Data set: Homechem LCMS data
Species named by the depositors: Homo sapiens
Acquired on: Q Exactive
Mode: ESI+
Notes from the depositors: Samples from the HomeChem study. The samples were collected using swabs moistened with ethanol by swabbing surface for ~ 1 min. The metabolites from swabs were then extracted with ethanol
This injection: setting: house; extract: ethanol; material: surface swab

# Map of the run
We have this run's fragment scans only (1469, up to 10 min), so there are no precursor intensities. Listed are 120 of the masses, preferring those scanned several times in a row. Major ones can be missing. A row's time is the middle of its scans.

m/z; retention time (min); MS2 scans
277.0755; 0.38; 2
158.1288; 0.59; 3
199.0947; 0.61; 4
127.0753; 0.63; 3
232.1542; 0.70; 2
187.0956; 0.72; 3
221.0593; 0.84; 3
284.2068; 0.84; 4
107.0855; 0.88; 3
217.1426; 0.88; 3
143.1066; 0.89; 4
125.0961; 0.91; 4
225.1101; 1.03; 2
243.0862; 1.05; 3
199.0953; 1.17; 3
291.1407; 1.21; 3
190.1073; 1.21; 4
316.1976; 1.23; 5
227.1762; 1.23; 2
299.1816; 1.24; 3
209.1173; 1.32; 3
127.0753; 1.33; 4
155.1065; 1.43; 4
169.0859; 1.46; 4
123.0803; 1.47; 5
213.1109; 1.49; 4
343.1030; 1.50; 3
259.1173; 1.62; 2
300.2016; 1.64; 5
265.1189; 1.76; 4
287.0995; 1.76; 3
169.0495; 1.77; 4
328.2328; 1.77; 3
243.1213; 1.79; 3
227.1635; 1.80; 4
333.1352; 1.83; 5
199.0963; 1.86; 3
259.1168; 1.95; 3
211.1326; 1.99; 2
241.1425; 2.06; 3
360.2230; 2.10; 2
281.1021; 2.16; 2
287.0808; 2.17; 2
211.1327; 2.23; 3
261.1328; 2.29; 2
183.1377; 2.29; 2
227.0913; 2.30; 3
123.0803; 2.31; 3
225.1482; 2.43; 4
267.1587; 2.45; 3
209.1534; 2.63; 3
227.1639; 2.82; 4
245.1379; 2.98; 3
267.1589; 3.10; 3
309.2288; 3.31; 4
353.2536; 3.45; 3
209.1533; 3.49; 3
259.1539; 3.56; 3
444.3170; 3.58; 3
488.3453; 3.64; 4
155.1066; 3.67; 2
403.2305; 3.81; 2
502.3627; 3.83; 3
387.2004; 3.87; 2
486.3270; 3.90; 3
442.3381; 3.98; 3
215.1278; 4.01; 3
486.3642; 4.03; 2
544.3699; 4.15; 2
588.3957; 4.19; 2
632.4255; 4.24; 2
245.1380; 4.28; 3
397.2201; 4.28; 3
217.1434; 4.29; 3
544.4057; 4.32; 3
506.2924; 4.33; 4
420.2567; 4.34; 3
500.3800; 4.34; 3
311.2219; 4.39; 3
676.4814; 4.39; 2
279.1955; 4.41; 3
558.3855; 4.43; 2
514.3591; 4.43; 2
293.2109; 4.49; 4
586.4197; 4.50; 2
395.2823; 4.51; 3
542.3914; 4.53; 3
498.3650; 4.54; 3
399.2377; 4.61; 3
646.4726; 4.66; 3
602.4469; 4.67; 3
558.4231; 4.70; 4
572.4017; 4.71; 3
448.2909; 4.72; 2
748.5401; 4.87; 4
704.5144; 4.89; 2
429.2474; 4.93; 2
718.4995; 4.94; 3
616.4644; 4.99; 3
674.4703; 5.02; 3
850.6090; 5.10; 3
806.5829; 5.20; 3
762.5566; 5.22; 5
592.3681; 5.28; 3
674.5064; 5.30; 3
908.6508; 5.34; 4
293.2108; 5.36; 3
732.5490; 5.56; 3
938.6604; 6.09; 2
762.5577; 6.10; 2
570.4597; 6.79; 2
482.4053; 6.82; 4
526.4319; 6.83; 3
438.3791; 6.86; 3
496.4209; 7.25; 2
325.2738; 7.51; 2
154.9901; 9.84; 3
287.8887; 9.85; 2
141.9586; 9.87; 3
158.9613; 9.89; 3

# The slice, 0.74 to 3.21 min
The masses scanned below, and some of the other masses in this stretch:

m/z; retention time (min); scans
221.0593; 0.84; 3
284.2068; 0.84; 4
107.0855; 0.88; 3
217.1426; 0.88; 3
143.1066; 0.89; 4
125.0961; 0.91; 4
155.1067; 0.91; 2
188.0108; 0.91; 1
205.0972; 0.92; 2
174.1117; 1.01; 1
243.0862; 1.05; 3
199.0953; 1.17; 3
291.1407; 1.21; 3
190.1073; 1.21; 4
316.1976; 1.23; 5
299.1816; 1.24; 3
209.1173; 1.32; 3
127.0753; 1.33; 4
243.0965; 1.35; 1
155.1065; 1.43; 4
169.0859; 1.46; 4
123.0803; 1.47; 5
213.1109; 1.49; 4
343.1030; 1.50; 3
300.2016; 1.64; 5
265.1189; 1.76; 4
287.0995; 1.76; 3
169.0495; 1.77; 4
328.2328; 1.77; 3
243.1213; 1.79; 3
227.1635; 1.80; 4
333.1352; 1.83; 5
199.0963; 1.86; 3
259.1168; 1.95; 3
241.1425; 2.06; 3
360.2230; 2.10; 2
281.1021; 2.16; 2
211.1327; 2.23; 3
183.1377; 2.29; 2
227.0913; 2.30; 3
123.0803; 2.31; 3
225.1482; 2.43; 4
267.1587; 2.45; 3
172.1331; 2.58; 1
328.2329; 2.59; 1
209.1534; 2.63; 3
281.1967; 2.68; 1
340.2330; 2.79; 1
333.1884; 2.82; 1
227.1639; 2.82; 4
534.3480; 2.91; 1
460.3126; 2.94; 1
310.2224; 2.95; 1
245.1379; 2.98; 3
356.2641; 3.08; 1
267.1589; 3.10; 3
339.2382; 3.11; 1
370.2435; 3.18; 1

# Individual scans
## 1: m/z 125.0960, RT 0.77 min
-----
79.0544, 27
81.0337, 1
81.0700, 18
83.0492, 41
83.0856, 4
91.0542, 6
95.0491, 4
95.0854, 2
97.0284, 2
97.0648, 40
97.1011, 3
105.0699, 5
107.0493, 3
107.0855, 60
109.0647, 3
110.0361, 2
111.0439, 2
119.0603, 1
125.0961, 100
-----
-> Composition C8H13O+; not identified further. Likely class: Organooxygen compounds.
Assigned peaks: m/z 79.0544 C6H7+ loss of C2H6O; m/z 81.0700 C6H9+ loss of C2H4O; m/z 83.0492 C5H7O+ loss of C3H6; m/z 83.0856 C6H11+ loss of C2H2O; m/z 91.0542 C7H7+; m/z 95.0491 C6H7O+ loss of C2H6; m/z 97.0648 C6H9O+ loss of C2H4; m/z 97.1011 C7H13+ loss of CO; m/z 107.0855 C8H11+ loss of H2O; m/z 109.0647 C7H9O+ loss of CH4; m/z 125.0961 C8H13O+ precursor

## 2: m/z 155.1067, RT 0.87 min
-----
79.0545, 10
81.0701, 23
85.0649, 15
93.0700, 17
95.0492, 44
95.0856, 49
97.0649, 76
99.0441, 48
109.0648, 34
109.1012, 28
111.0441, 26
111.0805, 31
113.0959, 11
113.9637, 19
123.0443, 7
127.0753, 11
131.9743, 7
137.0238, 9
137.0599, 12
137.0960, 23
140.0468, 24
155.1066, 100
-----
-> Likely formula C9H14O2 ([M+H]+, ion C9H15O2+).
Assigned peaks: m/z 79.0545 C6H7+ loss of C3H8O2; m/z 81.0701 C6H9+ loss of C3H6O2; m/z 85.0649 C5H9O+ loss of C4H6O; m/z 93.0700 C7H9+ loss of C2H6O2; m/z 95.0492 C6H7O+ loss of C3H8O; m/z 95.0856 C7H11+ loss of C2H4O2; m/z 97.0649 C6H9O+ loss of C3H6O; m/z 99.0441 C5H7O2+ loss of C4H8; m/z 109.0648 C7H9O+ loss of C2H6O; m/z 109.1012 C8H13+ loss of CH2O2; m/z 111.0441 C6H7O2+ loss of C3H8; m/z 111.0805 C7H11O+ loss of C2H4O; m/z 113.0959 C7H13O+ loss of C2H2O; m/z 127.0753 C7H11O2+ loss of C2H4; m/z 137.0960 C9H13O+ loss of H2O; m/z 155.1066 C9H15O2+ precursor

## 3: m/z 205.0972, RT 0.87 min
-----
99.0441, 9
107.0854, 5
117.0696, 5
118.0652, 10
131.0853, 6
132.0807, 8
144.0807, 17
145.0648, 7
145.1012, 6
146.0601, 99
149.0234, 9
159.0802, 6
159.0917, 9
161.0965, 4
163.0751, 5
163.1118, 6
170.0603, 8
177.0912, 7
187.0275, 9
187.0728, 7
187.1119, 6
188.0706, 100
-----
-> C11H12N2O2, [M+H]+: Tryptophan or an isomer (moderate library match). NC(Cc1c[nH]c2ccccc12)C(=O)O Alternative with the same formula: O=C(O)CNCc1c[nH]c2ccccc12. Belongs to Indoles and derivatives.
Assigned peaks: m/z 118.0652 C8H8N+ loss of C3H5NO2; m/z 132.0807 C9H10N+ loss of C2H3NO2; m/z 144.0807 C10H10N+ loss of CH3NO2; m/z 146.0601 C9H8NO+ loss of C2H5NO; m/z 159.0917 C10H11N2+ loss of CH2O2; m/z 170.0603 C11H8NO+ loss of H2O + NH3; m/z 188.0706 C11H10NO2+ loss of NH3

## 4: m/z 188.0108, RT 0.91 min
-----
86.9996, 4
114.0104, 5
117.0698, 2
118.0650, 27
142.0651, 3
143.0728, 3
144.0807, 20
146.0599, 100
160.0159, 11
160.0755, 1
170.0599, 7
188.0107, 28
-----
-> Mass differences fit CO to 160.0159.

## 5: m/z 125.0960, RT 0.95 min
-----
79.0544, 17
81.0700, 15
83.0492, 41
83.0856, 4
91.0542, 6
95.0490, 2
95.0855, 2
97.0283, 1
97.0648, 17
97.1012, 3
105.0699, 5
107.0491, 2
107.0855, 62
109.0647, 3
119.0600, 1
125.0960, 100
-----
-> Composition C8H13O+; not identified further. Likely class: Organooxygen compounds.
Assigned peaks: m/z 79.0544 C6H7+ loss of C2H6O; m/z 81.0700 C6H9+ loss of C2H4O; m/z 83.0492 C5H7O+ loss of C3H6; m/z 83.0856 C6H11+ loss of C2H2O; m/z 91.0542 C7H7+; m/z 97.0648 C6H9O+ loss of C2H4; m/z 97.1012 C7H13+ loss of CO; m/z 107.0855 C8H11+ loss of H2O; m/z 109.0647 C7H9O+ loss of CH4; m/z 125.0960 C8H13O+ precursor

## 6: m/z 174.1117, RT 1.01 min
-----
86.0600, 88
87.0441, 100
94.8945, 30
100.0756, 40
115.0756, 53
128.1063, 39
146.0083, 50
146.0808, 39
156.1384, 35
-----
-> Likely formula C8H15NO3 ([M+H]+, ion C8H16NO3+).
Assigned peaks: m/z 86.0600 C4H8NO+ loss of C4H8O2; m/z 87.0441 C4H7O2+ loss of C4H9NO; m/z 100.0756 C5H10NO+ loss of C3H6O2; m/z 115.0756 C6H11O2+ loss of C2H5NO; m/z 128.1063 C7H14NO+ loss of CH2O2; m/z 146.0808 C6H12NO3+ loss of C2H4

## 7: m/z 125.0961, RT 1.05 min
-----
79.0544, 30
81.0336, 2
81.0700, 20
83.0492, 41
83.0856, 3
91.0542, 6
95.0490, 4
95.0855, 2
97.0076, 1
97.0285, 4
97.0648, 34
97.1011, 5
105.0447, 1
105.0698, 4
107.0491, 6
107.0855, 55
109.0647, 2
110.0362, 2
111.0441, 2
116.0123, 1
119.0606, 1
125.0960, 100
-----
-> Composition C8H13O+; not identified further. Likely class: Organooxygen compounds.
Assigned peaks: m/z 79.0544 C6H7+ loss of C2H6O; m/z 81.0700 C6H9+ loss of C2H4O; m/z 83.0492 C5H7O+ loss of C3H6; m/z 83.0856 C6H11+ loss of C2H2O; m/z 91.0542 C7H7+; m/z 95.0490 C6H7O+ loss of C2H6; m/z 97.0648 C6H9O+ loss of C2H4; m/z 97.1011 C7H13+ loss of CO; m/z 107.0855 C8H11+ loss of H2O; m/z 109.0647 C7H9O+ loss of CH4; m/z 125.0960 C8H13O+ precursor

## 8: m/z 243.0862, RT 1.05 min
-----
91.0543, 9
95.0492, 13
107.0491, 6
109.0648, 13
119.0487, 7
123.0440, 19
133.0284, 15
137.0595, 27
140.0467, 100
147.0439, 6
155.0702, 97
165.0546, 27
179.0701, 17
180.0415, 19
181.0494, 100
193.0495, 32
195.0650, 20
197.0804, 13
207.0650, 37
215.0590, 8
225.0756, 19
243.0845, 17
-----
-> Likely formula C11H14O6 ([M+H]+, ion C11H15O6+). Likely class: Organooxygen compounds.
Assigned peaks: m/z 91.0543 C7H7+; m/z 95.0492 C6H7O+; m/z 107.0491 C7H7O+; m/z 109.0648 C7H9O+; m/z 119.0487 C8H7O+; m/z 123.0440 C7H7O2+; m/z 133.0284 C8H5O2+; m/z 137.0595 C8H9O2+; m/z 140.0467 C7H8O3+•; m/z 147.0439 C9H7O2+; m/z 155.0702 C8H11O3+ loss of C3H4O3; m/z 165.0546 C9H9O3+ loss of C2H6O3; m/z 179.0701 C10H11O3+ loss of CH2O2 + H2O; m/z 180.0415 C9H8O4+•; m/z 181.0494 C9H9O4+ loss of C2H6O2; m/z 193.0495 C10H9O4+; m/z 195.0650 C10H11O4+ loss of CH4O2; m/z 197.0804 C10H13O4+ loss of CH2O2; m/z 207.0650 C11H11O4+ loss of 2 H2O; m/z 225.0756 C11H13O5+ loss of H2O; m/z 243.0845 C11H15O6+ precursor
Possible structures for C11H14O6 [M+H]+ (probability): 2,3-dihydroxy-1-(4-hydroxy-3,5-dimethoxyphenyl)propan-1-one, COc1cc(C(=O)C(O)CO)cc(OC)c1O, p=48%; methyl 2-hydroxy-2-(4-hydroxy-3,5-dimethoxyphenyl)acetate, COC(=O)C(O)c1cc(OC)c(O)c(OC)c1, p=4%; not listed, p=48%

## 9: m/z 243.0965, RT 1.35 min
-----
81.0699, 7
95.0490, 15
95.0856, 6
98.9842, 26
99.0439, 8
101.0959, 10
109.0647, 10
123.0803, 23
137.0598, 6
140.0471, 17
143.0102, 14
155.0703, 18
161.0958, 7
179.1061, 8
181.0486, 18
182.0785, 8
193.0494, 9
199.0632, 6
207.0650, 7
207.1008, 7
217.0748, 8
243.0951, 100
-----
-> Small ions: 155.0703 C8H11O3+, 109.0647 C7H9O+, 101.0959 C6H13O+, 99.0439 C5H7O2+, 95.0490 C6H7O+, 81.0699 C6H9+.

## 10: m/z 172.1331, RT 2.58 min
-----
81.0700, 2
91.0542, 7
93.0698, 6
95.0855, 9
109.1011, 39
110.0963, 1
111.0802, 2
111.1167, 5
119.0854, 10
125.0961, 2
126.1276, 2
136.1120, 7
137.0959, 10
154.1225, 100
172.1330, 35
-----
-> Composition C9H18NO2+; not identified further. Likely class: Fatty Acyls.
Assigned peaks: m/z 91.0542 C7H7+; m/z 93.0698 C7H9+; m/z 95.0855 C7H11+ loss of C2H7NO2; m/z 109.1011 C8H13+ loss of CH5NO2; m/z 111.1167 C8H15+ loss of CH3NO2; m/z 119.0854 C9H11+ loss of 2 H2O + NH3; m/z 136.1120 C9H14N+ loss of 2 H2O; m/z 137.0959 C9H13O+ loss of H2O + NH3; m/z 154.1225 C9H16NO+ loss of H2O; m/z 172.1330 C9H18NO2+ precursor

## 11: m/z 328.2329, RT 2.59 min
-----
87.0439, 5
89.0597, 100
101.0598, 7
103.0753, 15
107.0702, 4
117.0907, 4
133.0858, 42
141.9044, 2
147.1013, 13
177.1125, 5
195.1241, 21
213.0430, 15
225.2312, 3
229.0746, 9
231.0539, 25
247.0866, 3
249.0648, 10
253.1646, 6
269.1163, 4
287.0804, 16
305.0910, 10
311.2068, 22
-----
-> Likely formula C14H30O7 ([M+NH4]+, ion C14H34NO7+).
Assigned peaks: m/z 87.0439 C4H7O2+; m/z 89.0597 C4H9O2+; m/z 101.0598 C5H9O2+; m/z 103.0753 C5H11O2+; m/z 107.0702 C4H11O3+; m/z 133.0858 C6H13O3+; m/z 147.1013 C7H15O3+; m/z 177.1125 C8H17O4+; m/z 253.1646 C11H25O6+ loss of C3H9NO; m/z 311.2068 C14H31O7+ loss of NH3
Possible structures for C14H30O7 [M+NH4]+ (probability): OCCCOCCOCCOCCOCCOCCCO, p=10%; OCCCOCCCOCCOCCOCCOCCO (in silico), p=5%; CC(O)COC(C)COCCOCCOCCOCCO (in silico), p=4%; not listed, p=81%

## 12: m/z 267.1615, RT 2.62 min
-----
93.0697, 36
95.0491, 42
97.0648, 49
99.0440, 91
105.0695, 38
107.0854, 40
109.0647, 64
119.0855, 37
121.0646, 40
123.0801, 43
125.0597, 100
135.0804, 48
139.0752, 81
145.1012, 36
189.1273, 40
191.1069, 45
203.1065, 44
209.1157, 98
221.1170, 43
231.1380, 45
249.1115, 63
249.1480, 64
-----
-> Small ions: 145.1012 C11H13+, 119.0855 C9H11+, 107.0854 C8H11+, 105.0695 C8H9+, 93.0697 C7H9+.

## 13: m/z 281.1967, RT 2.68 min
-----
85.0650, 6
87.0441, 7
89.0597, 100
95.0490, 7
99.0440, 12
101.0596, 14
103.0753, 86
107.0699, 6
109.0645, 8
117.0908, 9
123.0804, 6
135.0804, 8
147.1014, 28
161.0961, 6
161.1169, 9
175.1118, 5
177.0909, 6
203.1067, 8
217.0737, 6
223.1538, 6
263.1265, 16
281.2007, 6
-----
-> Likely formula C13H28O6 ([M+H]+, ion C13H29O6+).
Assigned peaks: m/z 85.0650 C5H9O+; m/z 87.0441 C4H7O2+; m/z 89.0597 C4H9O2+; m/z 95.0490 C6H7O+; m/z 99.0440 C5H7O2+; m/z 101.0596 C5H9O2+; m/z 103.0753 C5H11O2+; m/z 107.0699 C4H11O3+; m/z 109.0645 C7H9O+; m/z 117.0908 C6H13O2+; m/z 123.0804 C8H11O+; m/z 135.0804 C9H11O+; m/z 147.1014 C7H15O3+; m/z 161.1169 C8H17O3+; m/z 223.1538 C10H23O5+ loss of C3H6O

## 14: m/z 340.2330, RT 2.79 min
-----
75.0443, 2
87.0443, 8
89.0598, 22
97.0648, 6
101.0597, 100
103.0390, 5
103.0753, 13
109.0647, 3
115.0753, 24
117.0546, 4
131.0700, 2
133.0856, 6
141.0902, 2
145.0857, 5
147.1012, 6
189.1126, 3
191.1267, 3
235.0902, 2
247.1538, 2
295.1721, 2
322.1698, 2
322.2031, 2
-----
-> Likely formula C15H30O7 ([M+NH4]+, ion C15H34NO7+).
Assigned peaks: m/z 87.0443 C4H7O2+; m/z 89.0598 C4H9O2+; m/z 97.0648 C6H9O+; m/z 101.0597 C5H9O2+; m/z 103.0390 C4H7O3+; m/z 103.0753 C5H11O2+; m/z 115.0753 C6H11O2+; m/z 133.0856 C6H13O3+; m/z 145.0857 C7H13O3+; m/z 147.1012 C7H15O3+

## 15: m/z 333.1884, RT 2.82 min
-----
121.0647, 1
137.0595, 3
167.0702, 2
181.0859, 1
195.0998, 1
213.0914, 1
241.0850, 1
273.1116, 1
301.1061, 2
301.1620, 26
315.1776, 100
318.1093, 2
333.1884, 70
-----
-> Mass differences fit H2O to 315.1776, CH4O to 301.1620. Tentative formulas, best first: C14H30NaO7+, score 0.80. If right, neutral C14H30O7, [M+Na]+. Under C14H30NaO7+: assigned product ions: 315.1776 C14H28NaO6+, 301.1620 C13H26NaO6+.

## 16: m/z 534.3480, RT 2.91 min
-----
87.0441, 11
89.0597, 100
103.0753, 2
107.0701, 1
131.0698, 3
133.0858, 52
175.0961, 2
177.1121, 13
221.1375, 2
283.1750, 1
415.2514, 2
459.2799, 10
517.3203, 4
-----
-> Likely formula C23H48O12 ([M+NH4]+, ion C23H52NO12+).
Assigned peaks: m/z 87.0441 C4H7O2+; m/z 89.0597 C4H9O2+; m/z 133.0858 C6H13O3+; m/z 177.1121 C8H17O4+; m/z 459.2799 C20H43O11+ loss of C3H9NO

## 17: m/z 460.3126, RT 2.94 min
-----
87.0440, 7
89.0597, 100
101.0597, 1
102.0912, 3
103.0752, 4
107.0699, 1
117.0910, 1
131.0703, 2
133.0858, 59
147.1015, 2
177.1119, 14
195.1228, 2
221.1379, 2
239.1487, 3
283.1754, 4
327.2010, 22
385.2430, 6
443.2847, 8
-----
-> Likely formula C20H42O10 ([M+NH4]+, ion C20H46NO10+).
Assigned peaks: m/z 87.0440 C4H7O2+; m/z 89.0597 C4H9O2+; m/z 133.0858 C6H13O3+; m/z 177.1119 C8H17O4+; m/z 327.2010 C14H31O8+; m/z 385.2430 C17H37O9+ loss of C3H9NO; m/z 443.2847 C20H43O10+ loss of NH3
Possible structures for C20H42O10 [M+NH4]+ (probability): CC(O)COC(C)COCCOCCOCCOCCOCCOCCOCCO (in silico), p=9%; CC(CO)OCC(C)OCCOCCOCCOCCOCCOCCOCCO (in silico), p=6%; not listed, p=85%

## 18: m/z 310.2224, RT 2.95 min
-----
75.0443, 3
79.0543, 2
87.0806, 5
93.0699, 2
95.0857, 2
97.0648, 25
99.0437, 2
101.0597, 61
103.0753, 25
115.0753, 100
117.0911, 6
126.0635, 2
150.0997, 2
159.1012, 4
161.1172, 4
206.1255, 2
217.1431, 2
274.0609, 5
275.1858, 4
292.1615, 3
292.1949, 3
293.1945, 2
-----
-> Likely formula C14H28O6 ([M+NH4]+, ion C14H32NO6+).
Assigned peaks: m/z 87.0806 C5H11O+; m/z 97.0648 C6H9O+; m/z 101.0597 C5H9O2+; m/z 103.0753 C5H11O2+; m/z 115.0753 C6H11O2+; m/z 117.0911 C6H13O2+; m/z 159.1012 C8H15O3+; m/z 161.1172 C8H17O3+; m/z 275.1858 C14H27O5+ loss of H2O + NH3

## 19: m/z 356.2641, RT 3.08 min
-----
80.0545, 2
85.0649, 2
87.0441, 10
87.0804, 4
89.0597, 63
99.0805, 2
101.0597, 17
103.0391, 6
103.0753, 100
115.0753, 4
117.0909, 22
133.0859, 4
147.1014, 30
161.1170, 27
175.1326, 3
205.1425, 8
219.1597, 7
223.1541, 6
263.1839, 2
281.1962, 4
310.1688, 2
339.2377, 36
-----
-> Likely formula C16H34O7 ([M+NH4]+, ion C16H38NO7+). Likely class: Organooxygen compounds.
Assigned peaks: m/z 87.0441 C4H7O2+; m/z 89.0597 C4H9O2+; m/z 101.0597 C5H9O2+; m/z 103.0391 C4H7O3+; m/z 103.0753 C5H11O2+; m/z 117.0909 C6H13O2+; m/z 147.1014 C7H15O3+; m/z 161.1170 C8H17O3+; m/z 223.1541 C10H23O5+; m/z 339.2377 C16H35O7+ loss of NH3
Possible structures for C16H34O7 [M+NH4]+ (probability): OCCCOCCCOCCCOCCCOCCOCCO (in silico), p=7%; CC(O)COC(C)COC(C)COC(C)COCCOCCO, p=4%; not listed, p=89%

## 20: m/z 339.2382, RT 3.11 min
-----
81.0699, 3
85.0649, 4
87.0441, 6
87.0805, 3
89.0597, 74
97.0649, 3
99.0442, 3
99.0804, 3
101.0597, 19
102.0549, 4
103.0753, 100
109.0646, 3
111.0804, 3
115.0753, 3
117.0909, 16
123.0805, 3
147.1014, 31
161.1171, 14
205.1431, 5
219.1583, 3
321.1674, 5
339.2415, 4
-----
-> Appears at about the same time as scan 19, and the two masses fit one molecule, C16H34O7, as [M+NH4]+ there and [M+H]+ here. The ion is then C16H35O7+.
Assigned peaks: m/z 85.0649 C5H9O+; m/z 87.0441 C4H7O2+; m/z 89.0597 C4H9O2+; m/z 101.0597 C5H9O2+; m/z 103.0753 C5H11O2+; m/z 117.0909 C6H13O2+; m/z 147.1014 C7H15O3+; m/z 161.1171 C8H17O3+; m/z 205.1431 C10H21O4+; m/z 339.2415 C16H35O7+ precursor

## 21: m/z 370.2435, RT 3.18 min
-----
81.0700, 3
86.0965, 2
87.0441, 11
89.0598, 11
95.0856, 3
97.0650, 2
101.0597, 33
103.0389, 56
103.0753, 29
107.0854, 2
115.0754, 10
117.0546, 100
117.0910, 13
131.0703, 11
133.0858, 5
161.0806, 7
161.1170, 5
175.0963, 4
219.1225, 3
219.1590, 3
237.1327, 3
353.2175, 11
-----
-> Likely formula C16H32O8 ([M+NH4]+, ion C16H36NO8+). Likely class: Carboxylic acids and derivatives.
Assigned peaks: m/z 87.0441 C4H7O2+; m/z 89.0598 C4H9O2+; m/z 101.0597 C5H9O2+; m/z 103.0389 C4H7O3+; m/z 103.0753 C5H11O2+; m/z 115.0754 C6H11O2+; m/z 117.0546 C5H9O3+; m/z 117.0910 C6H13O2+; m/z 131.0703 C6H11O3+; m/z 133.0858 C6H13O3+; m/z 161.0806 C7H13O4+; m/z 161.1170 C8H17O3+; m/z 175.0963 C8H15O4+; m/z 353.2175 C16H33O8+ loss of NH3

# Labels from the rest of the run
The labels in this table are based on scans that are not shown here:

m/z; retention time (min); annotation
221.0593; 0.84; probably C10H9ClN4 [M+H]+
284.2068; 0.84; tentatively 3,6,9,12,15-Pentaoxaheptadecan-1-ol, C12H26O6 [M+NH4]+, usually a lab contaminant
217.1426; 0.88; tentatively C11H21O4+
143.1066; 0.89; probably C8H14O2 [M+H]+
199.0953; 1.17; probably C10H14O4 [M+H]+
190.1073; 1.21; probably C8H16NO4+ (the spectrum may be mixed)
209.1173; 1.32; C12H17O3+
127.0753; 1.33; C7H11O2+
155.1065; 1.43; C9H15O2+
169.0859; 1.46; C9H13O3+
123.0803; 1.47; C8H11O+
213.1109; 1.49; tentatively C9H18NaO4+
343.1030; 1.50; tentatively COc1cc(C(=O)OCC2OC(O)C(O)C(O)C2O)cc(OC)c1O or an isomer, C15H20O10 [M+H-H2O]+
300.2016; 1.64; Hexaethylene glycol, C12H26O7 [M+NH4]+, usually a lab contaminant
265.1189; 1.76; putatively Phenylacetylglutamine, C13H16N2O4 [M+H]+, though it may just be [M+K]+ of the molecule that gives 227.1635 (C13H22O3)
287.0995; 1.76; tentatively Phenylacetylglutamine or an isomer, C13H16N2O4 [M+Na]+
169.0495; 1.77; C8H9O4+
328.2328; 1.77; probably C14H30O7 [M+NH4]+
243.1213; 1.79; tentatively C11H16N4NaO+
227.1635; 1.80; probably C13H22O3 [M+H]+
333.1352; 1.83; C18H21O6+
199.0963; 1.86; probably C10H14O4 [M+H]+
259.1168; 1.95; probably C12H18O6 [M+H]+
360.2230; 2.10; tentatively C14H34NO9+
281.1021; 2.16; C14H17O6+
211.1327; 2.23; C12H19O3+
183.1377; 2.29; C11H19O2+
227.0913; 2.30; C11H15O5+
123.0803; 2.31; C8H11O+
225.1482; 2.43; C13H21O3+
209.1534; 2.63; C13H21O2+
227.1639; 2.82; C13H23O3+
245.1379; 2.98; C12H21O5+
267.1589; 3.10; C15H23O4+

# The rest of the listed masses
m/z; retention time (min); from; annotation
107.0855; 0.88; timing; probably [M+H-2H2O]+ of the molecule that gives 143.1066 (C8H14O2)
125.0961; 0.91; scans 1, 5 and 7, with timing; probably [M+H-H2O]+ of the molecule that gives 143.1066 (C8H14O2)
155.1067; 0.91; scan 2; probably C9H14O2 [M+H]+
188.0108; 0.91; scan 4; unassigned
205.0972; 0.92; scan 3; tentatively Tryptophan or an isomer, C11H12N2O2 [M+H]+
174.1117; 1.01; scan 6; probably C8H15NO3 [M+H]+
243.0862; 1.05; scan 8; probably C11H14O6 [M+H]+
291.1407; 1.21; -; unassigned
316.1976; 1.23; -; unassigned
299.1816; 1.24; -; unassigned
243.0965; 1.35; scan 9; unassigned
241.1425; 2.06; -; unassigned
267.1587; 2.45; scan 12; unassigned
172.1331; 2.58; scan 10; C9H18NO2+
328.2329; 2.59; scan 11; probably C14H30O7 [M+NH4]+, in a PEG-type series, so probably a contaminant
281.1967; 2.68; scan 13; probably C13H28O6 [M+H]+
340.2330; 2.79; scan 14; probably C15H30O7 [M+NH4]+
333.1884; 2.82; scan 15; unassigned
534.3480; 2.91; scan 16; probably C23H48O12 [M+NH4]+, in a PEG-type series, so probably a contaminant
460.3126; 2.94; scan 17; probably C20H42O10 [M+NH4]+, in a PEG-type series, so probably a contaminant
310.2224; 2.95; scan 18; probably C14H28O6 [M+NH4]+
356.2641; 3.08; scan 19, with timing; probably [M+NH4]+ of the molecule that gives 339.2382 (C16H34O7)
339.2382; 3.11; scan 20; probably C16H34O7 [M+H]+
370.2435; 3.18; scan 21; probably C16H32O8 [M+NH4]+

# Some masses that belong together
- At 0.89 min, 3 masses probably come from one molecule, C8H14O2: 143.1066 [M+H]+, 125.0961 [M+H-H2O]+ and 107.0855 [M+H-2H2O]+.
- At 3.11 min, 2 masses probably come from one molecule, C16H34O7: 339.2382 [M+H]+ and 356.2641 [M+NH4]+.